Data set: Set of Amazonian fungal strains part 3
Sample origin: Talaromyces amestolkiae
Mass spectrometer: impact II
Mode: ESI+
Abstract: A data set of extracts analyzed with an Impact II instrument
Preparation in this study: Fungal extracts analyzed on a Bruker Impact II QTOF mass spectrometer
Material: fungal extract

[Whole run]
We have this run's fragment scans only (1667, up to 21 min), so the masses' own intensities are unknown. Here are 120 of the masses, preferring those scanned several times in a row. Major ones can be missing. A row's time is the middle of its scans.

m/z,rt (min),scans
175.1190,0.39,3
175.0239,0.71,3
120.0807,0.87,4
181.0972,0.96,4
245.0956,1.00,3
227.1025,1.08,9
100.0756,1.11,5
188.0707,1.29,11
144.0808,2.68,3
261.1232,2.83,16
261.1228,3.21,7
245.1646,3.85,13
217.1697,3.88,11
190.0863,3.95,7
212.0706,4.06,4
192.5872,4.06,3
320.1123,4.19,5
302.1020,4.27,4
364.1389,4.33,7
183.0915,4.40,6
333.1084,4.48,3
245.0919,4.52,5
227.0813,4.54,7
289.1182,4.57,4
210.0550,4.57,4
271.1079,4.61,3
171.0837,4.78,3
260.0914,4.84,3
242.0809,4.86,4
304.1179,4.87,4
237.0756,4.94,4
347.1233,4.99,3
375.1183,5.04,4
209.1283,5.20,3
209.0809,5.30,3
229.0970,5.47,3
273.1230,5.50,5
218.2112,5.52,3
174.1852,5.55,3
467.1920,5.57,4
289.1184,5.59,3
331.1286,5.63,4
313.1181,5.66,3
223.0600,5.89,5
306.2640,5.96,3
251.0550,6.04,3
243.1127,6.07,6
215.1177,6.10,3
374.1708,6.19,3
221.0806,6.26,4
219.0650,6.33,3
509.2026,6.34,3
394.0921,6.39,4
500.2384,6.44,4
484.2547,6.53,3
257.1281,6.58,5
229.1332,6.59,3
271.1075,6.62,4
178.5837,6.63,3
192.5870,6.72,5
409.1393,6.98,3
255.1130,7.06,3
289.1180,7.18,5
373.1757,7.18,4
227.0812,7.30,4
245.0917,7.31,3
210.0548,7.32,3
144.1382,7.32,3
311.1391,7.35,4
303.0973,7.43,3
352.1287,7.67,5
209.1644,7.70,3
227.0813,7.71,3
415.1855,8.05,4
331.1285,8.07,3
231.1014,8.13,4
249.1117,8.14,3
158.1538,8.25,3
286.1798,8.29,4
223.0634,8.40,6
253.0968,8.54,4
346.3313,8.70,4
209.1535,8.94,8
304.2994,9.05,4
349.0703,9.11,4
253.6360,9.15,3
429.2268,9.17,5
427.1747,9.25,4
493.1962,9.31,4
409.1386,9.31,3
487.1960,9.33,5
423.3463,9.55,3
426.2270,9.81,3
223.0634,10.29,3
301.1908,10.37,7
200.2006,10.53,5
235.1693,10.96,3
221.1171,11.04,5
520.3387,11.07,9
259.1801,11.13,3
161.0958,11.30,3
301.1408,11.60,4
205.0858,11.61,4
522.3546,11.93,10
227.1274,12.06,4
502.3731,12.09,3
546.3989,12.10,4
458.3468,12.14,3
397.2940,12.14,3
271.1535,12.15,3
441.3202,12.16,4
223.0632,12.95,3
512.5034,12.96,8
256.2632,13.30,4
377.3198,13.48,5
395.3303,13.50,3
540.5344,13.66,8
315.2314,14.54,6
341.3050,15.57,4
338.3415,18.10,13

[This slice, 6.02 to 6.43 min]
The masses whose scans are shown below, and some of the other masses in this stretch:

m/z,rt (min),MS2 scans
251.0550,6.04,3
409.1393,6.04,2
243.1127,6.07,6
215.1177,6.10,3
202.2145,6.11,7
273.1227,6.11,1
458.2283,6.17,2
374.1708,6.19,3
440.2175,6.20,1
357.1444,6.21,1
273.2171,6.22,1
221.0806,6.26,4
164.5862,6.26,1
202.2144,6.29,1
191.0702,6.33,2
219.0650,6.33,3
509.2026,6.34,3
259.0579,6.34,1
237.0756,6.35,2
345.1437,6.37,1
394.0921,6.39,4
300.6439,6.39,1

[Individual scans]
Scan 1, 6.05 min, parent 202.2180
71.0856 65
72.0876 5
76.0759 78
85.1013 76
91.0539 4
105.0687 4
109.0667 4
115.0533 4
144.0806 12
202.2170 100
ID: Ion C12H28NO+, likely [M+H]+ of C12H27NO; structure open.
Peak assignments:
  202.2170 precursor
  85.1013 C6H13+
  76.0759 C3H10NO+
  71.0856 C5H11+

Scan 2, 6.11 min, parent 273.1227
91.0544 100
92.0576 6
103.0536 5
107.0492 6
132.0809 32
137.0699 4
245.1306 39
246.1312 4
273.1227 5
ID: Ion C15H17N2O3+, likely [M+H]+ of C15H16N2O3; structure open.
Peak assignments:
  273.1227 precursor
  132.0809 C9H10N+
  107.0492 C7H7O+
  103.0536 C8H7+
  91.0544 C7H7+

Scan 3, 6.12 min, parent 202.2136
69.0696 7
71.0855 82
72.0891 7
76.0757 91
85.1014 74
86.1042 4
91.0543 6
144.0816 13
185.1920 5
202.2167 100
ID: Ion C12H28NO+, likely [M+H]+ of C12H27NO; structure open.
Peak assignments:
  202.2167 precursor
  85.1014 C6H13+
  76.0757 C3H10NO+
  71.0855 C5H11+
  69.0696 C5H9+

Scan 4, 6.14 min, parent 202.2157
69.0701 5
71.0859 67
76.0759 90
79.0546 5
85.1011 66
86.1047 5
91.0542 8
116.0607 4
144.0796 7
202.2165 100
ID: Ion C12H28NO+, likely [M+H]+ of C12H27NO; structure open.
Peak assignments:
  202.2165 precursor
  85.1011 C6H13+
  76.0759 C3H10NO+
  71.0859 C5H11+
  69.0701 C5H9+

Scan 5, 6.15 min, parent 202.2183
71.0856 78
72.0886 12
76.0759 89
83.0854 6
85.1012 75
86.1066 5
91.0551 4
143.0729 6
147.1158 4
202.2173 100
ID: Ion C12H28NO+, likely [M+H]+ of C12H27NO; structure open.
Peak assignments:
  202.2173 precursor
  85.1012 C6H13+
  83.0854 C6H11+
  76.0759 C3H10NO+
  71.0856 C5H11+

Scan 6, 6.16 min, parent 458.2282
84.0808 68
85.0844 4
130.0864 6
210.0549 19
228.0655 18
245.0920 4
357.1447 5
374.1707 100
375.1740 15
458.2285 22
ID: Best ion formula, uncertain: C24H32N3O6+. Another ion of the same compound would help confirm this.
Peak assignments:
  458.2285 precursor
  374.1707 C19H24N3O5+ (C5H8O lost)
  357.1447 C19H21N2O5+
  245.0920 C13H13N2O3+
  228.0655 C13H10NO3+
  210.0549 C13H8NO2+
  130.0864 C6H12NO2+
  84.0808 C5H10N+

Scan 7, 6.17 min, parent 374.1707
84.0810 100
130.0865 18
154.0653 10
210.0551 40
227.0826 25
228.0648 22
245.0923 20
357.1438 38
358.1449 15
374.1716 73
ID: Best ion formula, uncertain: C19H24N3O5+. Likely class: Carboxylic acids and derivatives.
Peak assignments:
  374.1716 precursor
  357.1438 C19H21N2O5+ (NH3 lost)
  245.0923 C13H13N2O3+
  228.0648 C13H10NO3+
  227.0826 C13H11N2O2+
  210.0551 C13H8NO2+
  154.0653 C11H8N+
  130.0865 C6H12NO2+
  84.0810 C5H10N+

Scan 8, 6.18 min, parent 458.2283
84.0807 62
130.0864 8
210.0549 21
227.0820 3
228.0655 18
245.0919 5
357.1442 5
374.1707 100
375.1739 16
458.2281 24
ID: Best ion formula, uncertain: C24H32N3O6+. Another ion of the same compound would help confirm this.
Peak assignments:
  458.2281 precursor
  374.1707 C19H24N3O5+ (C5H8O lost)
  357.1442 C19H21N2O5+
  245.0919 C13H13N2O3+
  228.0655 C13H10NO3+
  210.0549 C13H8NO2+
  130.0864 C6H12NO2+
  84.0807 C5H10N+

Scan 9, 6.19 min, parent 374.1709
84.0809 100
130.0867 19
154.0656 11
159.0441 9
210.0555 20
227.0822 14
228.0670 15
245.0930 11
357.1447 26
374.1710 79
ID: Ion C19H24N3O5+, likely [M+H]+ of C19H23N3O5; structure open.
Peak assignments:
  374.1710 precursor
  357.1447 C19H21N2O5+ (NH3 lost)
  245.0930 C13H13N2O3+
  227.0822 C13H11N2O2+
  210.0555 C13H8NO2+
  159.0441 C10H7O2+
  154.0656 C11H8N+
  130.0867 C6H12NO2+
  84.0809 C5H10N+

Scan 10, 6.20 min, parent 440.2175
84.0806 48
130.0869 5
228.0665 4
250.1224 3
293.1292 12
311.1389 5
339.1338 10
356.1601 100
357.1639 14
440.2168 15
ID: Best ion formula, uncertain: C24H30N3O5+.
Peak assignments:
  440.2168 precursor
  356.1601 C19H22N3O4+ (C5H8O lost)
  339.1338 C19H19N2O4+
  311.1389 C18H19N2O3+
  293.1292 C18H17N2O2+
  130.0869 C6H12NO2+
  84.0806 C5H10N+

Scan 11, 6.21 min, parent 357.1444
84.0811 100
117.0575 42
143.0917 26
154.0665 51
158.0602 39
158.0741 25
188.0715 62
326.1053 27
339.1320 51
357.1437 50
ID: Comes out with scan 9, and together they fit one molecule, C19H23N3O5, as [M+H]+ there and [M+H-NH3]+ here. That would make the ion C19H21N2O5+.
Peak assignments:
  357.1437 precursor
  188.0715 C11H10NO2+
  158.0602 C10H8NO+
  117.0575 C8H7N+•
  84.0811 C5H10N+

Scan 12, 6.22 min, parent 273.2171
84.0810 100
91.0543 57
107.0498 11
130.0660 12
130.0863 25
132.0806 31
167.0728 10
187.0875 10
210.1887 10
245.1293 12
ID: [M+H]+ of C14H28N2O3; probably Lys-C8:0, CCCCCCCC(=O)NC(CCCCN)C(=O)O or a near isomer.
Candidates for C14H28N2O3 [M+H]+, with the chance of each:
  Lys-C8:0, CCCCCCCC(=O)NC(CCCCN)C(=O)O 0.32
  N(6)-(Octanoyl)lysine, CCCCCCCC(=O)NCCCCC(N)C(=O)O 0.11
  CC(C)CCCCC(=O)NC(CCCCN)C(=O)O (in silico) 0.03
  something else 0.54
Peak assignments:
  132.0806 C9H10N+
  130.0863 C6H12NO2+
  130.0660 C9H8N+
  107.0498 C7H7O+
  91.0543 C7H7+
  84.0810 C5H10N+

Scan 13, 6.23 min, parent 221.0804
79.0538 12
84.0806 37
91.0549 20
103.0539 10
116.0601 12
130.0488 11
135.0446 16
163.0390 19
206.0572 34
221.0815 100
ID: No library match. Formula: undetermined. By mass alone: 103.0539 C8H7+, 91.0549 C7H7+, 84.0806 C5H10N+, 79.0538 C6H7+.

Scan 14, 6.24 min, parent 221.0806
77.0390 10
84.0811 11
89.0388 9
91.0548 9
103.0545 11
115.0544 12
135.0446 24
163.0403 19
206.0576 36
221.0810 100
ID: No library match. Formula: undetermined. Mass differences fit C5H8O4 to 89.0388. By mass alone: 115.0544 C9H7+, 103.0545 C8H7+, 91.0548 C7H7+, 89.0388 C7H5+, 84.0811 C5H10N+, 77.0390 C6H5+.

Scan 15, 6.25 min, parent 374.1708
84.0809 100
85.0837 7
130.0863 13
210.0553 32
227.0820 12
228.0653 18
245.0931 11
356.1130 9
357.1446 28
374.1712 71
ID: Ion C19H24N3O5+, likely [M+H]+ of C19H23N3O5; structure open. Likely class: Carboxylic acids and derivatives.
Peak assignments:
  374.1712 precursor
  357.1446 C19H21N2O5+ (NH3 lost)
  245.0931 C13H13N2O3+
  228.0653 C13H10NO3+
  227.0820 C13H11N2O2+
  210.0553 C13H8NO2+
  130.0863 C6H12NO2+
  84.0809 C5H10N+

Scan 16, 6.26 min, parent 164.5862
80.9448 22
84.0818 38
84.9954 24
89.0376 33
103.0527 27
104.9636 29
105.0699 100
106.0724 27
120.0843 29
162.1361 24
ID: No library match. Formula: undetermined.

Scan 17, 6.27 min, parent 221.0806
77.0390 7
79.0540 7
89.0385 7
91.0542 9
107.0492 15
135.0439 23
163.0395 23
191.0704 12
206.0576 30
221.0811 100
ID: Ion C12H13O4+, likely [M+H]+ of C12H12O4; structure open.
Peak assignments:
  221.0811 precursor
  206.0576 C11H10O4+•
  191.0704 C11H11O3+ (CH2O lost)
  163.0395 C9H7O3+ (C3H6O lost)
  135.0439 C8H7O2+ (C4H6O2 lost)
  107.0492 C7H7O+
  91.0542 C7H7+
  89.0385 C7H5+
  79.0540 C6H7+
  77.0390 C6H5+

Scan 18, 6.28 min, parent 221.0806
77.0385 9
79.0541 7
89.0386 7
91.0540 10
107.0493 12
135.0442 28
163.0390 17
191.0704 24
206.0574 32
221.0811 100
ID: Ion formula C12H13O4+; adduct and structure open.
Peak assignments:
  221.0811 precursor
  206.0574 C11H10O4+•
  191.0704 C11H11O3+ (CH2O lost)
  163.0390 C9H7O3+ (C3H6O lost)
  135.0442 C8H7O2+ (C4H6O2 lost)
  107.0493 C7H7O+
  91.0540 C7H7+
  89.0386 C7H5+
  79.0541 C6H7+
  77.0385 C6H5+

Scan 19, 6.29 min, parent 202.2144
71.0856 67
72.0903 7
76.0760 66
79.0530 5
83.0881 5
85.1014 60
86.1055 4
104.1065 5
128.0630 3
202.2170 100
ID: Ion C12H28NO+, likely [M+H]+ of C12H27NO; structure open.
Peak assignments:
  202.2170 precursor
  104.1065 C5H14NO+ (C7H14 lost)
  85.1014 C6H13+
  76.0760 C3H10NO+
  71.0856 C5H11+

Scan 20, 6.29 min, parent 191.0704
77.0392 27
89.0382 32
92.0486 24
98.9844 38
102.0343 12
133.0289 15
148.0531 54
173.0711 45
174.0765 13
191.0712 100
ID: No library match. Formula: undetermined. By mass alone: 89.0382 C7H5+, 77.0392 C6H5+.

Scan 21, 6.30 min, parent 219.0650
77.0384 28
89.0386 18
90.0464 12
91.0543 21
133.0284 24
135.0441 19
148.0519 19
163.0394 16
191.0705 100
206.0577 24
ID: Ion formula C12H11O4+; adduct and structure open.
Peak assignments:
  206.0577 C11H10O4+•
  191.0705 C11H11O3+ (CO lost)
  163.0394 C9H7O3+ (C3H4O lost)
  148.0519 C9H8O2+•
  135.0441 C8H7O2+ (C4H4O2 lost)
  133.0284 C8H5O2+ (C4H6O2 lost)
  91.0543 C7H7+
  90.0464 C7H6+•
  89.0386 C7H5+
  77.0384 C6H5+

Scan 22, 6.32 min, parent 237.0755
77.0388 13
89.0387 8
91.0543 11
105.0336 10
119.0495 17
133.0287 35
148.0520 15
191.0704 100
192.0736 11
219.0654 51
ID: Ion C12H13O5+, likely [M+H]+ of C12H12O5; structure open.
Peak assignments:
  219.0654 C12H11O4+ (H2O lost)
  191.0704 C11H11O3+ (CH2O2 lost)
  148.0520 C9H8O2+•
  133.0287 C8H5O2+
  119.0495 C8H7O+
  105.0336 C7H5O+
  91.0543 C7H7+
  89.0387 C7H5+
  77.0388 C6H5+

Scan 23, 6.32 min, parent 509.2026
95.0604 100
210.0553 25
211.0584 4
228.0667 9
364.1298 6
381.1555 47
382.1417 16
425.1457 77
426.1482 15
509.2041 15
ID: Best ion formula, uncertain: C26H29N4O7+.
Peak assignments:
  509.2041 precursor
  425.1457 C21H21N4O6+ (C5H8O lost)
  381.1555 C20H21N4O4+
  364.1298 C20H18N3O4+
  228.0667 C13H10NO3+
  210.0553 C13H8NO2+
  95.0604 C5H7N2+

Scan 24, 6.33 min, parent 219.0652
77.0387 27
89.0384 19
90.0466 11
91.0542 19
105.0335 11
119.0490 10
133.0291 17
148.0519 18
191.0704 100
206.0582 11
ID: Elutes with scan 22, and the two masses fit one molecule, C12H12O5, as [M+H]+ there and [M+H-H2O]+ here. So this ion is probably C12H11O4+.
Peak assignments:
  206.0582 C11H10O4+•
  191.0704 C11H11O3+ (CO lost)
  148.0519 C9H8O2+•
  133.0291 C8H5O2+ (C4H6O2 lost)
  119.0490 C8H7O+
  105.0335 C7H5O+
  91.0542 C7H7+
  90.0466 C7H6+•
  89.0384 C7H5+
  77.0387 C6H5+

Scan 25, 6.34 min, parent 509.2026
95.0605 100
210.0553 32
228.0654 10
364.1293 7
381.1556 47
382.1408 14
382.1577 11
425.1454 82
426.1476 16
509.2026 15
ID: Best ion formula, uncertain: C26H29N4O7+.
Peak assignments:
  509.2026 precursor
  425.1454 C21H21N4O6+ (C5H8O lost)
  382.1408 C20H20N3O5+
  381.1556 C20H21N4O4+
  364.1293 C20H18N3O4+
  228.0654 C13H10NO3+
  210.0553 C13H8NO2+
  95.0605 C5H7N2+

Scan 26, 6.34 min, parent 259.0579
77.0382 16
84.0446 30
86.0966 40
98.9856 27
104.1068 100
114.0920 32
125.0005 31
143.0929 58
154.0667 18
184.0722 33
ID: Appears at about the same time as scan 22, and together they fit one molecule, C12H12O5, as [M+H]+ there and [M+Na]+ here. From this scan alone: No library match. Formula: undetermined. By mass alone: 143.0929 C5H11N4O+, 114.0920 C6H12NO+, 104.1068 C5H14NO+, 84.0446 C4H6NO+, 77.0382 C6H5+.

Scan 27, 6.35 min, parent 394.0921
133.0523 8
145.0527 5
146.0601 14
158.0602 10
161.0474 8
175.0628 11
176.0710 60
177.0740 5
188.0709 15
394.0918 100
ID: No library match. Formula candidates: C19H18F2NO4S+, score 0.21.

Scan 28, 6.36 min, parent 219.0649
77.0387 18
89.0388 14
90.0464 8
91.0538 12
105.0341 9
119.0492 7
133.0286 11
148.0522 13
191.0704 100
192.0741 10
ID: Appears at about the same time as scan 22, and the two masses fit one molecule, C12H12O5, as [M+H]+ there and [M+H-H2O]+ here. So this ion is probably C12H11O4+.
Peak assignments:
  191.0704 C11H11O3+ (CO lost)
  148.0522 C9H8O2+•
  133.0286 C8H5O2+ (C4H6O2 lost)
  119.0492 C8H7O+
  105.0341 C7H5O+
  91.0538 C7H7+
  89.0388 C7H5+
  77.0387 C6H5+

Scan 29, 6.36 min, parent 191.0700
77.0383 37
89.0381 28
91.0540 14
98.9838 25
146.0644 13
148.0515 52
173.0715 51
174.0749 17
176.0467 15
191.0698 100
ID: Ion formula C11H11O3+; adduct and structure open.

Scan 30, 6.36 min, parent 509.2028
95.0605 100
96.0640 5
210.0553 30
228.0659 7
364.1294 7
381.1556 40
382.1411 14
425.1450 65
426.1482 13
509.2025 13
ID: Best ion formula, uncertain: C26H29N4O7+.
Peak assignments:
  509.2025 precursor
  425.1450 C21H21N4O6+ (C5H8O lost)
  382.1411 C20H20N3O5+
  381.1556 C20H21N4O4+
  364.1294 C20H18N3O4+
  228.0659 C13H10NO3+
  210.0553 C13H8NO2+
  95.0605 C5H7N2+

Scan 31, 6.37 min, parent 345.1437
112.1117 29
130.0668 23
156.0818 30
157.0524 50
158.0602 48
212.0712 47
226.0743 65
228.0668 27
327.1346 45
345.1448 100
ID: Ion C18H21N2O5+, likely [M+H]+ of C18H20N2O5; structure open.
Candidates for C18H20N2O5 [M+H]+, with the chance of each:
  CCCCOc1ccc2[nH]c3c(c2c1)CC(N)CC31OC(=O)C(=O)O1 0.19
  COc1ccc2[nH]c3c(c2c1)CCNC3C1=C(O)OC(C)(C)OC1=O 0.07
  something else 0.74
Peak assignments:
  345.1448 precursor
  327.1346 C18H19N2O4+ (H2O lost)
  226.0743 C13H10N2O2+•
  212.0712 C13H10NO2+
  158.0602 C10H8NO+
  157.0524 C10H7NO+•
  156.0818 C11H10N+
  112.1117 C7H14N+

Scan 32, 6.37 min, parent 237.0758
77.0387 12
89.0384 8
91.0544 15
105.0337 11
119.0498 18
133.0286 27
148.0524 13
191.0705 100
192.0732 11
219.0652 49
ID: Ion C12H13O5+, likely [M+H]+ of C12H12O5; structure open.
Peak assignments:
  219.0652 C12H11O4+ (H2O lost)
  191.0705 C11H11O3+ (CH2O2 lost)
  148.0524 C9H8O2+•
  133.0286 C8H5O2+
  119.0498 C8H7O+
  105.0337 C7H5O+
  91.0544 C7H7+
  89.0384 C7H5+
  77.0387 C6H5+

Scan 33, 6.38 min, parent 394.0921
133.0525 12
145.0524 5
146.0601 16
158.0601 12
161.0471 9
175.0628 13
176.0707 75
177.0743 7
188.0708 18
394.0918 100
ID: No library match. Formula candidates: C21H16NO7+, score 0.87. If right, neutral C21H15NO7, [M+H]+. If C21H16NO7+: peaks explained: 188.0708 C11H10NO2+, 176.0707 C10H10NO2+, 158.0601 C10H8NO+, 146.0601 C9H8NO+.

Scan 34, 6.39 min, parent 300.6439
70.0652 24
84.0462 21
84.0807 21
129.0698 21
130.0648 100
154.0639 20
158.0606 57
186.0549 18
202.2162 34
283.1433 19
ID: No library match. Formula: undetermined. By mass alone: 84.0807 C5H10N+, 70.0652 C4H8N+.

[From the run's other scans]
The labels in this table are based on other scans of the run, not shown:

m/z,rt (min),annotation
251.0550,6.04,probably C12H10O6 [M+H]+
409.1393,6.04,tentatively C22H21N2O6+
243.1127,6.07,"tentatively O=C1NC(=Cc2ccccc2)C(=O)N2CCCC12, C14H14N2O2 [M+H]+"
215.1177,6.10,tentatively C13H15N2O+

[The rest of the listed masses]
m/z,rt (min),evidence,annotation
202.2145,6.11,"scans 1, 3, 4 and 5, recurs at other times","probably C12H27NO [M+H]+ (perhaps background, or a peak's tail)"
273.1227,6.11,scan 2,probably C15H16N2O3 [M+H]+
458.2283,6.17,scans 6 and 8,tentatively C24H32N3O6+
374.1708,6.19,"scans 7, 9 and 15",probably C19H23N3O5 [M+H]+
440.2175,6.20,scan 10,tentatively C24H30N3O5+
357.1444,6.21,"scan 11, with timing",probably [M+H-NH3]+ of the molecule that gives 374.1708 (C19H23N3O5)
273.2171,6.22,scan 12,"likely Lys-C8:0 or an isomer, C14H28N2O3 [M+H]+"
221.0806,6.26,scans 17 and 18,probably C12H12O4 [M+H]+
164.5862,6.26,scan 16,unlabelled
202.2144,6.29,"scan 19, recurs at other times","probably C12H27NO [M+H]+ (perhaps background, or a peak's tail)"
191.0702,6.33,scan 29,probably C11H11O3+
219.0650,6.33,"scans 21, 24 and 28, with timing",probably [M+H-H2O]+ of the molecule that gives 237.0756 (C12H12O5)
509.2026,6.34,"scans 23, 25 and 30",tentatively C26H29N4O7+
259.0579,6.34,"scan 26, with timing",probably [M+Na]+ of the molecule that gives 237.0756 (C12H12O5)
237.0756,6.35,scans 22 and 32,probably C12H12O5 [M+H]+
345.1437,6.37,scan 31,probably C18H20N2O5 [M+H]+
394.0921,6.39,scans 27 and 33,unlabelled
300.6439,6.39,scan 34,unlabelled

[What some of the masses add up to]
- At 6.19 min, 2 masses probably come from one molecule, C19H23N3O5: 374.1708 [M+H]+ and 357.1444 [M+H-NH3]+.
- At 6.35 min, 3 masses probably come from one molecule, C12H12O5: 237.0756 [M+H]+, 259.0579 [M+Na]+ and 219.0650 [M+H-H2O]+.